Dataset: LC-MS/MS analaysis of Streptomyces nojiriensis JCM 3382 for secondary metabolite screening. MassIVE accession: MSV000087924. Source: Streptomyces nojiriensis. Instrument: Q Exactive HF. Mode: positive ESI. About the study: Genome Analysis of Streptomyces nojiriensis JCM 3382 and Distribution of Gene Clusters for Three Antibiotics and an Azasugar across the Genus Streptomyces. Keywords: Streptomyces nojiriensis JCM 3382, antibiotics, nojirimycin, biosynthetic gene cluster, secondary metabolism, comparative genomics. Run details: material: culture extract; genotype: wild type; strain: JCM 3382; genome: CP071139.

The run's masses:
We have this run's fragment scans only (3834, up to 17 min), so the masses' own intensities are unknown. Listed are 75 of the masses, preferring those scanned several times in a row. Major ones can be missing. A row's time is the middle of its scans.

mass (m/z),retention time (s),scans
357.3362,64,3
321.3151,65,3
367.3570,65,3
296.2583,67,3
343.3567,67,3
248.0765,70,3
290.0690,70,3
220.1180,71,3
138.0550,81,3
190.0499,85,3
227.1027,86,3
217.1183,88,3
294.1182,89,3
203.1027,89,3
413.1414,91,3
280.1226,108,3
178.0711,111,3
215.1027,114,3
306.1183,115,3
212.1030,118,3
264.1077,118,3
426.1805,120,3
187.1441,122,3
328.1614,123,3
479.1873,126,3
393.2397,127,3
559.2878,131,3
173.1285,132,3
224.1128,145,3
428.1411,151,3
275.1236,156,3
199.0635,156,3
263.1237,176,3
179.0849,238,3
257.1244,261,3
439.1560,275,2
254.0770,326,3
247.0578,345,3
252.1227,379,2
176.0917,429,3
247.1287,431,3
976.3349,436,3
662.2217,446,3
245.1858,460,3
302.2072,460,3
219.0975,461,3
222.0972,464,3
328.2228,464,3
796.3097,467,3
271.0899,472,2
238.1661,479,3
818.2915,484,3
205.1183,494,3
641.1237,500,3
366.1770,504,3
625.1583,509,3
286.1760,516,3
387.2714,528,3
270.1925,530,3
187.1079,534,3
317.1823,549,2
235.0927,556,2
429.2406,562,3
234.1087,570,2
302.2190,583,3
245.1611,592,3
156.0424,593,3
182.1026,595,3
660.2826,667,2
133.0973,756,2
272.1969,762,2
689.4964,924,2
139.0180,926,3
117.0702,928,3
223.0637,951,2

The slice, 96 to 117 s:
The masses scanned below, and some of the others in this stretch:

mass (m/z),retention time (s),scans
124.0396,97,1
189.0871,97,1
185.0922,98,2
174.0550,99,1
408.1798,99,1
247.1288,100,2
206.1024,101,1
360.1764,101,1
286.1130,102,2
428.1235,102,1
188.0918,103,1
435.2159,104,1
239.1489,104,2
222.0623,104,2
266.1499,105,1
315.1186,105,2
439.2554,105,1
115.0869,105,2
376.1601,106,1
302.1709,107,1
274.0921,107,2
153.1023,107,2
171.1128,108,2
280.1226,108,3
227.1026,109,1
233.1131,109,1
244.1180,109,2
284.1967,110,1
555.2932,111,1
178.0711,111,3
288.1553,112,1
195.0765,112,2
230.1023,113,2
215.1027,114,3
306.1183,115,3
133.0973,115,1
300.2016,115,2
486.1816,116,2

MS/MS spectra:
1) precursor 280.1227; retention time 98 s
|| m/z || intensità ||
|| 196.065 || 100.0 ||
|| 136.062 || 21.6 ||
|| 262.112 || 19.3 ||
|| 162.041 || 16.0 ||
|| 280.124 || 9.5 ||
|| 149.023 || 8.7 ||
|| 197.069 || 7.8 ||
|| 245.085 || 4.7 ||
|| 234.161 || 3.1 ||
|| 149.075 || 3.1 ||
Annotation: Losses from the precursor: H2O to 262.112. Formula candidates: C12H18N5OS+, score 0.89. If right, neutral C12H17N5OS, [M+H]+. Assuming C12H18N5OS+: peaks explained: 262.112 C12H16N5S+, 245.085 C12H13N4S+, 196.065 C7H10N5S+, 162.041 C6H4N5O+, 136.062 C5H6N5+.

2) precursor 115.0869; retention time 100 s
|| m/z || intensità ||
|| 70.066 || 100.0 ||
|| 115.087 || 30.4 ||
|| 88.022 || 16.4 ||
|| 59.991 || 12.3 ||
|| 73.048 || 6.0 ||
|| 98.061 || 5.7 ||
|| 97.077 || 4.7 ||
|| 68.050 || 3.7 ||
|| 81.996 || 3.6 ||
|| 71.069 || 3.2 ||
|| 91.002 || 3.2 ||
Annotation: Ion formula C5H11N2O+; adduct and structure open. Possibly formed in the source.
Peak assignments: 115.087 = C5H11N2O+ (precursor); 98.061 = C5H8NO+ (NH3 lost); 97.077 = C5H9N2+ (H2O lost); 70.066 = C4H8N+ (CH3NO lost)

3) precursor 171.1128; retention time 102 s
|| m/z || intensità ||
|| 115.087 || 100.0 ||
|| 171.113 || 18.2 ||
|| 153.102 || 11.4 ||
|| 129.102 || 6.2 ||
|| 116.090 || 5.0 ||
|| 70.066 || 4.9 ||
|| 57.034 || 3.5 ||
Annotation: Ion formula C8H15N2O2+; adduct and structure open.
Peak assignments: 171.113 = C8H15N2O2+ (precursor); 153.102 = C8H13N2O+ (H2O lost); 129.102 = C6H13N2O+ (C2H2O lost); 115.087 = C5H11N2O+ (C3H4O lost); 70.066 = C4H8N+

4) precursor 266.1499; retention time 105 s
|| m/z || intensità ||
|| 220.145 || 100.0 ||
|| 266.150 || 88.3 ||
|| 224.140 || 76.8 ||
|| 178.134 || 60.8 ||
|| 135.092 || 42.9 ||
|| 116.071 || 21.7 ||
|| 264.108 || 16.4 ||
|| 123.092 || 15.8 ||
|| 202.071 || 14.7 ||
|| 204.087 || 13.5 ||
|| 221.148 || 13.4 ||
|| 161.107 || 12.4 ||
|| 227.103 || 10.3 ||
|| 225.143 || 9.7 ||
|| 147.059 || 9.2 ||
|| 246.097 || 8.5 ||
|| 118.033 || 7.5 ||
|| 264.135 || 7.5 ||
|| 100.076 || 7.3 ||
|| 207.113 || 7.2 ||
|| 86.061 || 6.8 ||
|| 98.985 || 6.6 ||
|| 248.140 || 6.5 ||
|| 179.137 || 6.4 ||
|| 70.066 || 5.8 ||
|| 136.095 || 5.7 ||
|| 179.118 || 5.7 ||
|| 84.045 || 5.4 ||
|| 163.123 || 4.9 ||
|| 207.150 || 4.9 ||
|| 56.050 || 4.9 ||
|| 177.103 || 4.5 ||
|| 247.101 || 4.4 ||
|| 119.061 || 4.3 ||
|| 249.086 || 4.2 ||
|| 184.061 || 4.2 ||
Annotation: C13H20N3O3+; most likely C13H19N3O3 as [M+H]+. No structure assigned. Likely class: Carboxylic acids and derivatives.
Peak assignments: 266.150 = C13H20N3O3+ (precursor); 248.140 = C13H18N3O2+ (H2O lost); 224.140 = C11H18N3O2+ (C2H2O lost); 220.145 = C12H18N3O+ (CH2O2 lost); 207.150 = C12H19N2O+ (CHNO2 lost); 207.113 = C11H15N2O2+ (C2H5NO lost); 179.118 = C10H15N2O+ (C3H5NO2 lost); 178.134 = C10H16N3+ (C3H4O3 lost); 177.103 = C10H13N2O+ (C3H7NO2 lost); 163.123 = C10H15N2+; 161.107 = C10H13N2+; 135.092 = C8H11N2+; 123.092 = C7H11N2+; 119.061 = C7H7N2+; 116.071 = C5H10NO2+; 100.076 = C5H10NO+; 86.061 = C4H8NO+; 84.045 = C4H6NO+; 70.066 = C4H8N+; 56.050 = C3H6N+

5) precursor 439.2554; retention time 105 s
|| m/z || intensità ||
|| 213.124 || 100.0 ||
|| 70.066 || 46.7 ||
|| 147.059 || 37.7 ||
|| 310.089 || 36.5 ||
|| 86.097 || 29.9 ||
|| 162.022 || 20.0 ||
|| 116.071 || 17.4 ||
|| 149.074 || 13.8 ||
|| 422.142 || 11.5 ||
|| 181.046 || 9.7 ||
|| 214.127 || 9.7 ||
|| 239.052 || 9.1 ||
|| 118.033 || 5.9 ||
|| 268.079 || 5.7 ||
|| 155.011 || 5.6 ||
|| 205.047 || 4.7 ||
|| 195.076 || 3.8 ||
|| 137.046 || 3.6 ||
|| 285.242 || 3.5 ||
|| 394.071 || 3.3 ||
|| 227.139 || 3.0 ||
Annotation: By mass alone: 116.071 C5H10NO2+, 86.097 C5H12N+. Possible markers: 86.097 (leucine or isoleucine immonium).

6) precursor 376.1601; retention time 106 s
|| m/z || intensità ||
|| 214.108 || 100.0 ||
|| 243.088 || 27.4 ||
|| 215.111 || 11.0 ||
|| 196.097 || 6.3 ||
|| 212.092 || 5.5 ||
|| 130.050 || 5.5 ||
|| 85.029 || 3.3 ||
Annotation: C16H26NO9+; most likely C16H25NO9 as [M+H]+. No structure assigned.
Peak assignments: 243.088 = C11H15O6+; 214.108 = C10H16NO4+; 212.092 = C10H14NO4+; 196.097 = C10H14NO3+; 130.050 = C5H8NO3+

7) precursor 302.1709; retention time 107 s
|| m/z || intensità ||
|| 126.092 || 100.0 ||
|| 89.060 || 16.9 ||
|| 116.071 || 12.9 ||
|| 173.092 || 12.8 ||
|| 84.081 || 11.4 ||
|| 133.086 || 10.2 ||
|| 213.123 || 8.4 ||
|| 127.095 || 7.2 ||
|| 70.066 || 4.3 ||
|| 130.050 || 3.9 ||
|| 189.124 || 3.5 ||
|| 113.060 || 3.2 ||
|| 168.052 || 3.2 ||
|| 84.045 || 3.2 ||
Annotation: Ion formula C13H24N3O5+; adduct and structure open. Another ion of the same compound would help confirm this.
Peak assignments: 213.123 = C10H17N2O3+ (C3H7NO2 lost); 173.092 = C7H13N2O3+; 133.086 = C6H13O3+; 126.092 = C7H12NO+; 116.071 = C5H10NO2+; 89.060 = C4H9O2+; 84.081 = C5H10N+; 70.066 = C4H8N+

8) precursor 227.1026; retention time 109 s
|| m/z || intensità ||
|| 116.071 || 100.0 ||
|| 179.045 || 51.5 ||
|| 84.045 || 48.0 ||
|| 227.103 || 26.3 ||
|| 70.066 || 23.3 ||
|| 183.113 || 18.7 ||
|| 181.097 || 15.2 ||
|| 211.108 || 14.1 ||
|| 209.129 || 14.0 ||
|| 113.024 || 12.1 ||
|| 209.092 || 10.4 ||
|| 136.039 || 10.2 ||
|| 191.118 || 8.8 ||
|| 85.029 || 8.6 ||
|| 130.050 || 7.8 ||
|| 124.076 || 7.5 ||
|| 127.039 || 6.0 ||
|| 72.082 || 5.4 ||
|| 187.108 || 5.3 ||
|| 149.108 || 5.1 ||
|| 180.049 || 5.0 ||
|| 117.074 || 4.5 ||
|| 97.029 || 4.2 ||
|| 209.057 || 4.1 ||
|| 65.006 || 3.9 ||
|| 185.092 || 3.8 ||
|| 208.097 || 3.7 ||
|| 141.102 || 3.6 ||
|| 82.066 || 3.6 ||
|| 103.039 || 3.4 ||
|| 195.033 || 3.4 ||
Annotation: C10H15N2O4+; most likely C10H14N2O4 as [M+H]+. No structure assigned. Likely class: Carboxylic acids and derivatives.
Peak assignments: 227.103 = C10H15N2O4+ (precursor); 209.092 = C10H13N2O3+ (H2O lost); 183.113 = C9H15N2O2+ (CO2 lost); 181.097 = C9H13N2O2+ (CH2O2 lost); 179.045 = C8H7N2O3+; 149.108 = C9H13N2+ (CH2O4 lost); 136.039 = C7H6NO2+ (C3H9NO2 lost); 130.050 = C5H8NO3+ (C5H7NO lost); 127.039 = C6H7O3+; 124.076 = C7H10NO+; 116.071 = C5H10NO2+; 113.024 = C5H5O3+; 97.029 = C5H5O2+; 85.029 = C4H5O2+; 84.045 = C4H6NO+; 72.082 = C4H10N+; 70.066 = C4H8N+
Structure candidates for C10H14N2O4 [M+H]+, most likely first: PyroGlu-Pro, O=C1CCC(C(=O)N2CCCC2C(=O)O)N1 (8%); CC1NC(C(=O)N2CCCC2C(=O)O)=CO1 (4%); something else (88%)

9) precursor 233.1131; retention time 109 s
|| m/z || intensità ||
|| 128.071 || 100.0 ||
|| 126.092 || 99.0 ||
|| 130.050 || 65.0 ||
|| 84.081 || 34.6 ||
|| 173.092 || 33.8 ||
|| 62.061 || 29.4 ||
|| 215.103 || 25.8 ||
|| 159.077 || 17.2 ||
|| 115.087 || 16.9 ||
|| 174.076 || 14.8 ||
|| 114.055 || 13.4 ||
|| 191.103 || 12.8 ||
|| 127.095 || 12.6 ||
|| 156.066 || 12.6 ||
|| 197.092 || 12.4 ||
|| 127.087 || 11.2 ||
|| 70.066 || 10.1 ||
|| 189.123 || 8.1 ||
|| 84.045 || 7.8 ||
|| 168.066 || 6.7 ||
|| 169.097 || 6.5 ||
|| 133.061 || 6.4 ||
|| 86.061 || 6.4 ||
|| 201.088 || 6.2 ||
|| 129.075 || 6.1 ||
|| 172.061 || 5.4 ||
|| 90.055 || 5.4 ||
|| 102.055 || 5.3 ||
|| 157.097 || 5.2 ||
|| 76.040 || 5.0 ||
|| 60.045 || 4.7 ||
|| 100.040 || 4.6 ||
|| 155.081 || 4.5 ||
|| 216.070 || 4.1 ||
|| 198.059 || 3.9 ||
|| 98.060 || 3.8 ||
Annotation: C9H17N2O5+; most likely C9H16N2O5 as [M+H]+. No structure assigned. Likely class: Carboxylic acids and derivatives.
Peak assignments: 215.103 = C9H15N2O4+ (H2O lost); 201.088 = C8H13N2O4+ (CH4O lost); 197.092 = C9H13N2O3+ (2 H2O lost); 191.103 = C7H15N2O4+ (C2H2O lost); 189.123 = C8H17N2O3+ (CO2 lost); 174.076 = C7H12NO4+ (C2H5NO lost); 173.092 = C7H13N2O3+ (C2H4O2 lost); 172.061 = C7H10NO4+ (C2H7NO lost); 169.097 = C8H13N2O2+ (CH2O2 + H2O lost); 168.066 = C8H10NO3+; 159.077 = C6H11N2O3+ (C3H6O2 lost); 157.097 = C7H13N2O2+ (C2H4O3 lost); 156.066 = C7H10NO3+ (C2H7NO2 lost); 155.081 = C7H11N2O2+ (C2H6O3 lost); 133.061 = C4H9N2O3+; 130.050 = C5H8NO3+; 128.071 = C6H10NO2+; 127.087 = C6H11N2O+; 126.092 = C7H12NO+; 115.087 = C5H11N2O+; 114.055 = C5H8NO2+; 102.055 = C4H8NO2+; 100.040 = C4H6NO2+; 90.055 = C3H8NO2+; 86.061 = C4H8NO+; 84.081 = C5H10N+; 84.045 = C4H6NO+; 76.040 = C2H6NO2+; 70.066 = C4H8N+; 62.061 = C2H8NO+; 60.045 = C2H6NO+
Structure candidates for C9H16N2O5 [M+H]+, most likely first: 2-acetamido-5-(2-hydroxyethylamino)-5-oxopentanoic acid, CC(=O)NC(CCC(=O)NCCO)C(=O)O (in silico) (19%); something else (81%)

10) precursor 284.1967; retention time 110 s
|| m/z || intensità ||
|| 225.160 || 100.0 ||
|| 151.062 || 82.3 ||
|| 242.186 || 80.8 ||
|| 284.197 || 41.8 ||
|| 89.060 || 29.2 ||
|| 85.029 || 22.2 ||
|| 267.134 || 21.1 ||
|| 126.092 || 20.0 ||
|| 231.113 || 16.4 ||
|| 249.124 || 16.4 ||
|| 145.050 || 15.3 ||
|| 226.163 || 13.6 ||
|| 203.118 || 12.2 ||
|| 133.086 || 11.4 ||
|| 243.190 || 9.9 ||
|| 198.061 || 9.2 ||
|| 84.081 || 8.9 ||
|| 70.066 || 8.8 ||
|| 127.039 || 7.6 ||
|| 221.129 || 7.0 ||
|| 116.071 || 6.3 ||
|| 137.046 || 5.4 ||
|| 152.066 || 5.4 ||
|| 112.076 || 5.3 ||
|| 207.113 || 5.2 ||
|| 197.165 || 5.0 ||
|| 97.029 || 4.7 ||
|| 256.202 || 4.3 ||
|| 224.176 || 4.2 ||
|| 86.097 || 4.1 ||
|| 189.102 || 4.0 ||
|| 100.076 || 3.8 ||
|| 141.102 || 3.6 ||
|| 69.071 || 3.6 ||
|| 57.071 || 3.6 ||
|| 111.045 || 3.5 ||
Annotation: Best ion formula, uncertain: C14H26N3O3+. The call may need more than this one scan.
Peak assignments: 284.197 = C14H26N3O3+ (precursor); 256.202 = C13H26N3O2+ (CO lost); 242.186 = C12H24N3O2+ (C2H2O lost); 225.160 = C12H21N2O2+ (C2H5NO lost); 224.176 = C12H22N3O+ (C2H4O2 lost); 221.129 = C12H17N2O2+; 207.113 = C11H15N2O2+; 203.118 = C12H15N2O+; 197.165 = C11H21N2O+ (C3H5NO2 lost); 189.102 = C11H13N2O+; 127.039 = C6H7O3+; 126.092 = C7H12NO+; 116.071 = C5H10NO2+; 112.076 = C6H10NO+; 97.029 = C5H5O2+; 86.097 = C5H12N+; 85.029 = C4H5O2+; 84.081 = C5H10N+; 70.066 = C4H8N+

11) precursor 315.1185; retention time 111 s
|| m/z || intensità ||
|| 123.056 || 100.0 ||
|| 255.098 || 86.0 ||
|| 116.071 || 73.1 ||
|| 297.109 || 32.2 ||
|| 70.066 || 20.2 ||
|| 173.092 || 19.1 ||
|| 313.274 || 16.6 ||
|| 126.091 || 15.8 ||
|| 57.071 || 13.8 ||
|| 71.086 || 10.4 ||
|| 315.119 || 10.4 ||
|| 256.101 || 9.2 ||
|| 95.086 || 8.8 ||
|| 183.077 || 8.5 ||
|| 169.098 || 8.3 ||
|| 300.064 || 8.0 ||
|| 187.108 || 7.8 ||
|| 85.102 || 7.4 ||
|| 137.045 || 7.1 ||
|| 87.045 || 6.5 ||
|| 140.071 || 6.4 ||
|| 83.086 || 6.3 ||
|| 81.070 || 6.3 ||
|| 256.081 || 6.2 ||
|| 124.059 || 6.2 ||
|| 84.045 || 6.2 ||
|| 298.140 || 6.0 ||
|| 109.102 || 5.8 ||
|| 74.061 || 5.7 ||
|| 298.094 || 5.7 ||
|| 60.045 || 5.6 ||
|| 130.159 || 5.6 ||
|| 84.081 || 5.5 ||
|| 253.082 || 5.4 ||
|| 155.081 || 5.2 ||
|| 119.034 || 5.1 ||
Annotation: Ion formula C13H19N2O7+; adduct and structure open.
Peak assignments: 315.119 = C13H19N2O7+ (precursor); 298.094 = C13H16NO7+ (NH3 lost); 297.109 = C13H17N2O6+ (H2O lost); 255.098 = C11H15N2O5+ (C2H4O2 lost); 253.082 = C11H13N2O5+ (C2H6O2 lost); 187.108 = C8H15N2O3+; 183.077 = C8H11N2O3+; 173.092 = C7H13N2O3+; 169.098 = C8H13N2O2+; 155.081 = C7H11N2O2+; 140.071 = C7H10NO2+; 137.045 = C4H9O5+; 126.091 = C7H12NO+; 123.056 = C6H7N2O+; 119.034 = C4H7O4+; 116.071 = C5H10NO2+; 109.102 = C8H13+; 95.086 = C7H11+; 87.045 = C4H7O2+; 85.102 = C6H13+; 84.081 = C5H10N+; 84.045 = C4H6NO+; 83.086 = C6H11+; 81.070 = C6H9+; 74.061 = C3H8NO+; 71.086 = C5H11+; 70.066 = C4H8N+; 60.045 = C2H6NO+; 57.071 = C4H9+

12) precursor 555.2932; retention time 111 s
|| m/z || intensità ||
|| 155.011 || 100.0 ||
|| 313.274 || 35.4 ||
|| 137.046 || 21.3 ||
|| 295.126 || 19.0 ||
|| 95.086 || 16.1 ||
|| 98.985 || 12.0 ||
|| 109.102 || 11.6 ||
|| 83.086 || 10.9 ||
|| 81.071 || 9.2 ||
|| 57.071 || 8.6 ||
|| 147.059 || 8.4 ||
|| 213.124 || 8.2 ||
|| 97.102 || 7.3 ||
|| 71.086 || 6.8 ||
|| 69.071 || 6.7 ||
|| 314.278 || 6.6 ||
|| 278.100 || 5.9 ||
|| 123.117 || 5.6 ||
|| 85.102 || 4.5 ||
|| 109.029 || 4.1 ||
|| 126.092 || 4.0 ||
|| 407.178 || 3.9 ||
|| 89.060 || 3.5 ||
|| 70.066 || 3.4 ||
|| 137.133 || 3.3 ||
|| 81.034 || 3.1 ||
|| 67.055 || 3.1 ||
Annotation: Likely the lipid LPI 16:0 (C25H49O12P, [M+H-H2O]+).
Peak assignments: 313.274 = C19H37O3+; 155.011 = C3H8O5P+; 123.117 = C9H15+; 109.102 = C8H13+; 109.029 = C6H5O2+; 98.985 = H4O4P+; 97.102 = C7H13+; 95.086 = C7H11+; 85.102 = C6H13+; 83.086 = C6H11+; 81.071 = C6H9+; 71.086 = C5H11+; 69.071 = C5H9+; 57.071 = C4H9+

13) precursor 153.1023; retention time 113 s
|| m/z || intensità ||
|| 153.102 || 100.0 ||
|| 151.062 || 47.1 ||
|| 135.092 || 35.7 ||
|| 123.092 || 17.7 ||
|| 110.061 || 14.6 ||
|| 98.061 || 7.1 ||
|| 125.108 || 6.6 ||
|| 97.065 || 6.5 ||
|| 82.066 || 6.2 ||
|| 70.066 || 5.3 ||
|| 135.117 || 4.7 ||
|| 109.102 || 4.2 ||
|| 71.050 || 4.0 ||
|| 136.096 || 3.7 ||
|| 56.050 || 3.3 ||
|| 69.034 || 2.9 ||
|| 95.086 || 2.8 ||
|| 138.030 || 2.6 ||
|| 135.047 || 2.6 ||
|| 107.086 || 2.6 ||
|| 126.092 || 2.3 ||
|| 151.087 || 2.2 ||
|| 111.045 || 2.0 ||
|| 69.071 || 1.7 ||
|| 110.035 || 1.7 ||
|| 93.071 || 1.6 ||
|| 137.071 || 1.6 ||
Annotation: C8H13N2O+; most likely C8H12N2O as [M+H]+. No structure assigned.
Peak assignments: 153.102 = C8H13N2O+ (precursor); 135.092 = C8H11N2+ (H2O lost); 126.092 = C7H12NO+ (HCN lost); 125.108 = C7H13N2+ (CO lost); 123.092 = C7H11N2+ (CH2O lost); 110.061 = C6H8NO+ (C2H5N lost); 98.061 = C5H8NO+ (C3H5N lost); 97.065 = C6H9O+ (C2H4N2 lost); 95.086 = C7H11+ (CH2N2O lost); 82.066 = C5H8N+ (C3H5NO lost); 71.050 = C4H7O+ (C4H6N2 lost); 70.066 = C4H8N+ (C4H5NO lost); 69.034 = C4H5O+ (C4H8N2 lost); 56.050 = C3H6N+ (C5H7NO lost)

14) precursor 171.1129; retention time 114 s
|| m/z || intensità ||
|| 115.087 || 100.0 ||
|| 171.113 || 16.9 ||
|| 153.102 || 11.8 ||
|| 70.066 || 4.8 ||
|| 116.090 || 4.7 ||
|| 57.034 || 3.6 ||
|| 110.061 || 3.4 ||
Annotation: Ion formula C8H15N2O2+; adduct and structure open.
Peak assignments: 171.113 = C8H15N2O2+ (precursor); 153.102 = C8H13N2O+ (H2O lost); 115.087 = C5H11N2O+ (C3H4O lost); 70.066 = C4H8N+

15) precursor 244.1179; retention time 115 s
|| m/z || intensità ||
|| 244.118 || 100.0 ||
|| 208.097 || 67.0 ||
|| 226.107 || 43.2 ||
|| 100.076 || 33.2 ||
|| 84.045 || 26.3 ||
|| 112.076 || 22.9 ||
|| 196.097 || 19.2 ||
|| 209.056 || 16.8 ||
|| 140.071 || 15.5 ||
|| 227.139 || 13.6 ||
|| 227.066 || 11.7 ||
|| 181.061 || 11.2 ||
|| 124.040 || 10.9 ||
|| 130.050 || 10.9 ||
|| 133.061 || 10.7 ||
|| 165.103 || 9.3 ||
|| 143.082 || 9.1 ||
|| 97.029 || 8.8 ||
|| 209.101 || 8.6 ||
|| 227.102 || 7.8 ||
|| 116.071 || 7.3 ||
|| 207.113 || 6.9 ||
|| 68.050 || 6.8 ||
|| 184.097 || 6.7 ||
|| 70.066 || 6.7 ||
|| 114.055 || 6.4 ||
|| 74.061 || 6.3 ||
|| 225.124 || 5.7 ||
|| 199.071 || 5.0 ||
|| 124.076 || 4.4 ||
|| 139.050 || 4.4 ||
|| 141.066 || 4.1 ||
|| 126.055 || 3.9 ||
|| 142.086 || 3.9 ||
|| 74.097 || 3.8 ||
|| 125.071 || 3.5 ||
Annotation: Ion formula C11H18NO5+; adduct and structure open.
Peak assignments: 244.118 = C11H18NO5+ (precursor); 226.107 = C11H16NO4+ (H2O lost); 208.097 = C11H14NO3+ (2 H2O lost); 196.097 = C10H14NO3+ (CH4O2 lost); 184.097 = C9H14NO3+ (C2H4O2 lost); 142.086 = C7H12NO2+; 140.071 = C7H10NO2+; 130.050 = C5H8NO3+; 126.055 = C6H8NO2+; 124.076 = C7H10NO+; 124.040 = C6H6NO2+; 116.071 = C5H10NO2+; 114.055 = C5H8NO2+; 112.076 = C6H10NO+; 100.076 = C5H10NO+; 97.029 = C5H5O2+; 84.045 = C4H6NO+; 74.097 = C4H12N+; 74.061 = C3H8NO+; 70.066 = C4H8N+; 68.050 = C4H6N+

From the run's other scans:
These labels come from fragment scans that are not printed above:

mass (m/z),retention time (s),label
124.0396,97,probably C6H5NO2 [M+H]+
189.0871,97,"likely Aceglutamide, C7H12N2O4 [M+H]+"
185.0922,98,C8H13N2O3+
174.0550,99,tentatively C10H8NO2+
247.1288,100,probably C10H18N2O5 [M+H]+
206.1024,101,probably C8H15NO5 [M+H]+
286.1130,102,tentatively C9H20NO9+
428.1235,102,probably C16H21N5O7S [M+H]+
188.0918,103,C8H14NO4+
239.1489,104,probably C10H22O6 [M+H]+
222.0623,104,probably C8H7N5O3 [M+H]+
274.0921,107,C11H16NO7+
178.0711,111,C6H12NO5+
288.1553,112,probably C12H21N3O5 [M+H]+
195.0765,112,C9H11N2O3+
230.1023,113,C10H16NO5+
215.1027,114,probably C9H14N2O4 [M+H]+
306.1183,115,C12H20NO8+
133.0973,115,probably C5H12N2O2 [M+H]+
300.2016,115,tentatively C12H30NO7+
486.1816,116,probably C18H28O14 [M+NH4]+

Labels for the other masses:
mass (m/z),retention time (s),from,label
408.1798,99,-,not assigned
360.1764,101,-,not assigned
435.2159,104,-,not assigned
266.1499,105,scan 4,probably C13H19N3O3 [M+H]+
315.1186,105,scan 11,C13H19N2O7+
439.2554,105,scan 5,not assigned
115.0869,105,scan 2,C5H11N2O+
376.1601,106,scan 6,probably C16H25NO9 [M+H]+
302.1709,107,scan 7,probably C13H24N3O5+
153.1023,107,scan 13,probably C8H12N2O [M+H]+
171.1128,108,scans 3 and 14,C8H15N2O2+
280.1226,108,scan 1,not assigned
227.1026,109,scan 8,probably C10H14N2O4 [M+H]+
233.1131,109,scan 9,probably C9H16N2O5 [M+H]+
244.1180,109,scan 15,C11H18NO5+
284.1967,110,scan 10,tentatively C14H26N3O3+
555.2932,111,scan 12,"likely LPI 16:0, C25H49O12P [M+H-H2O]+"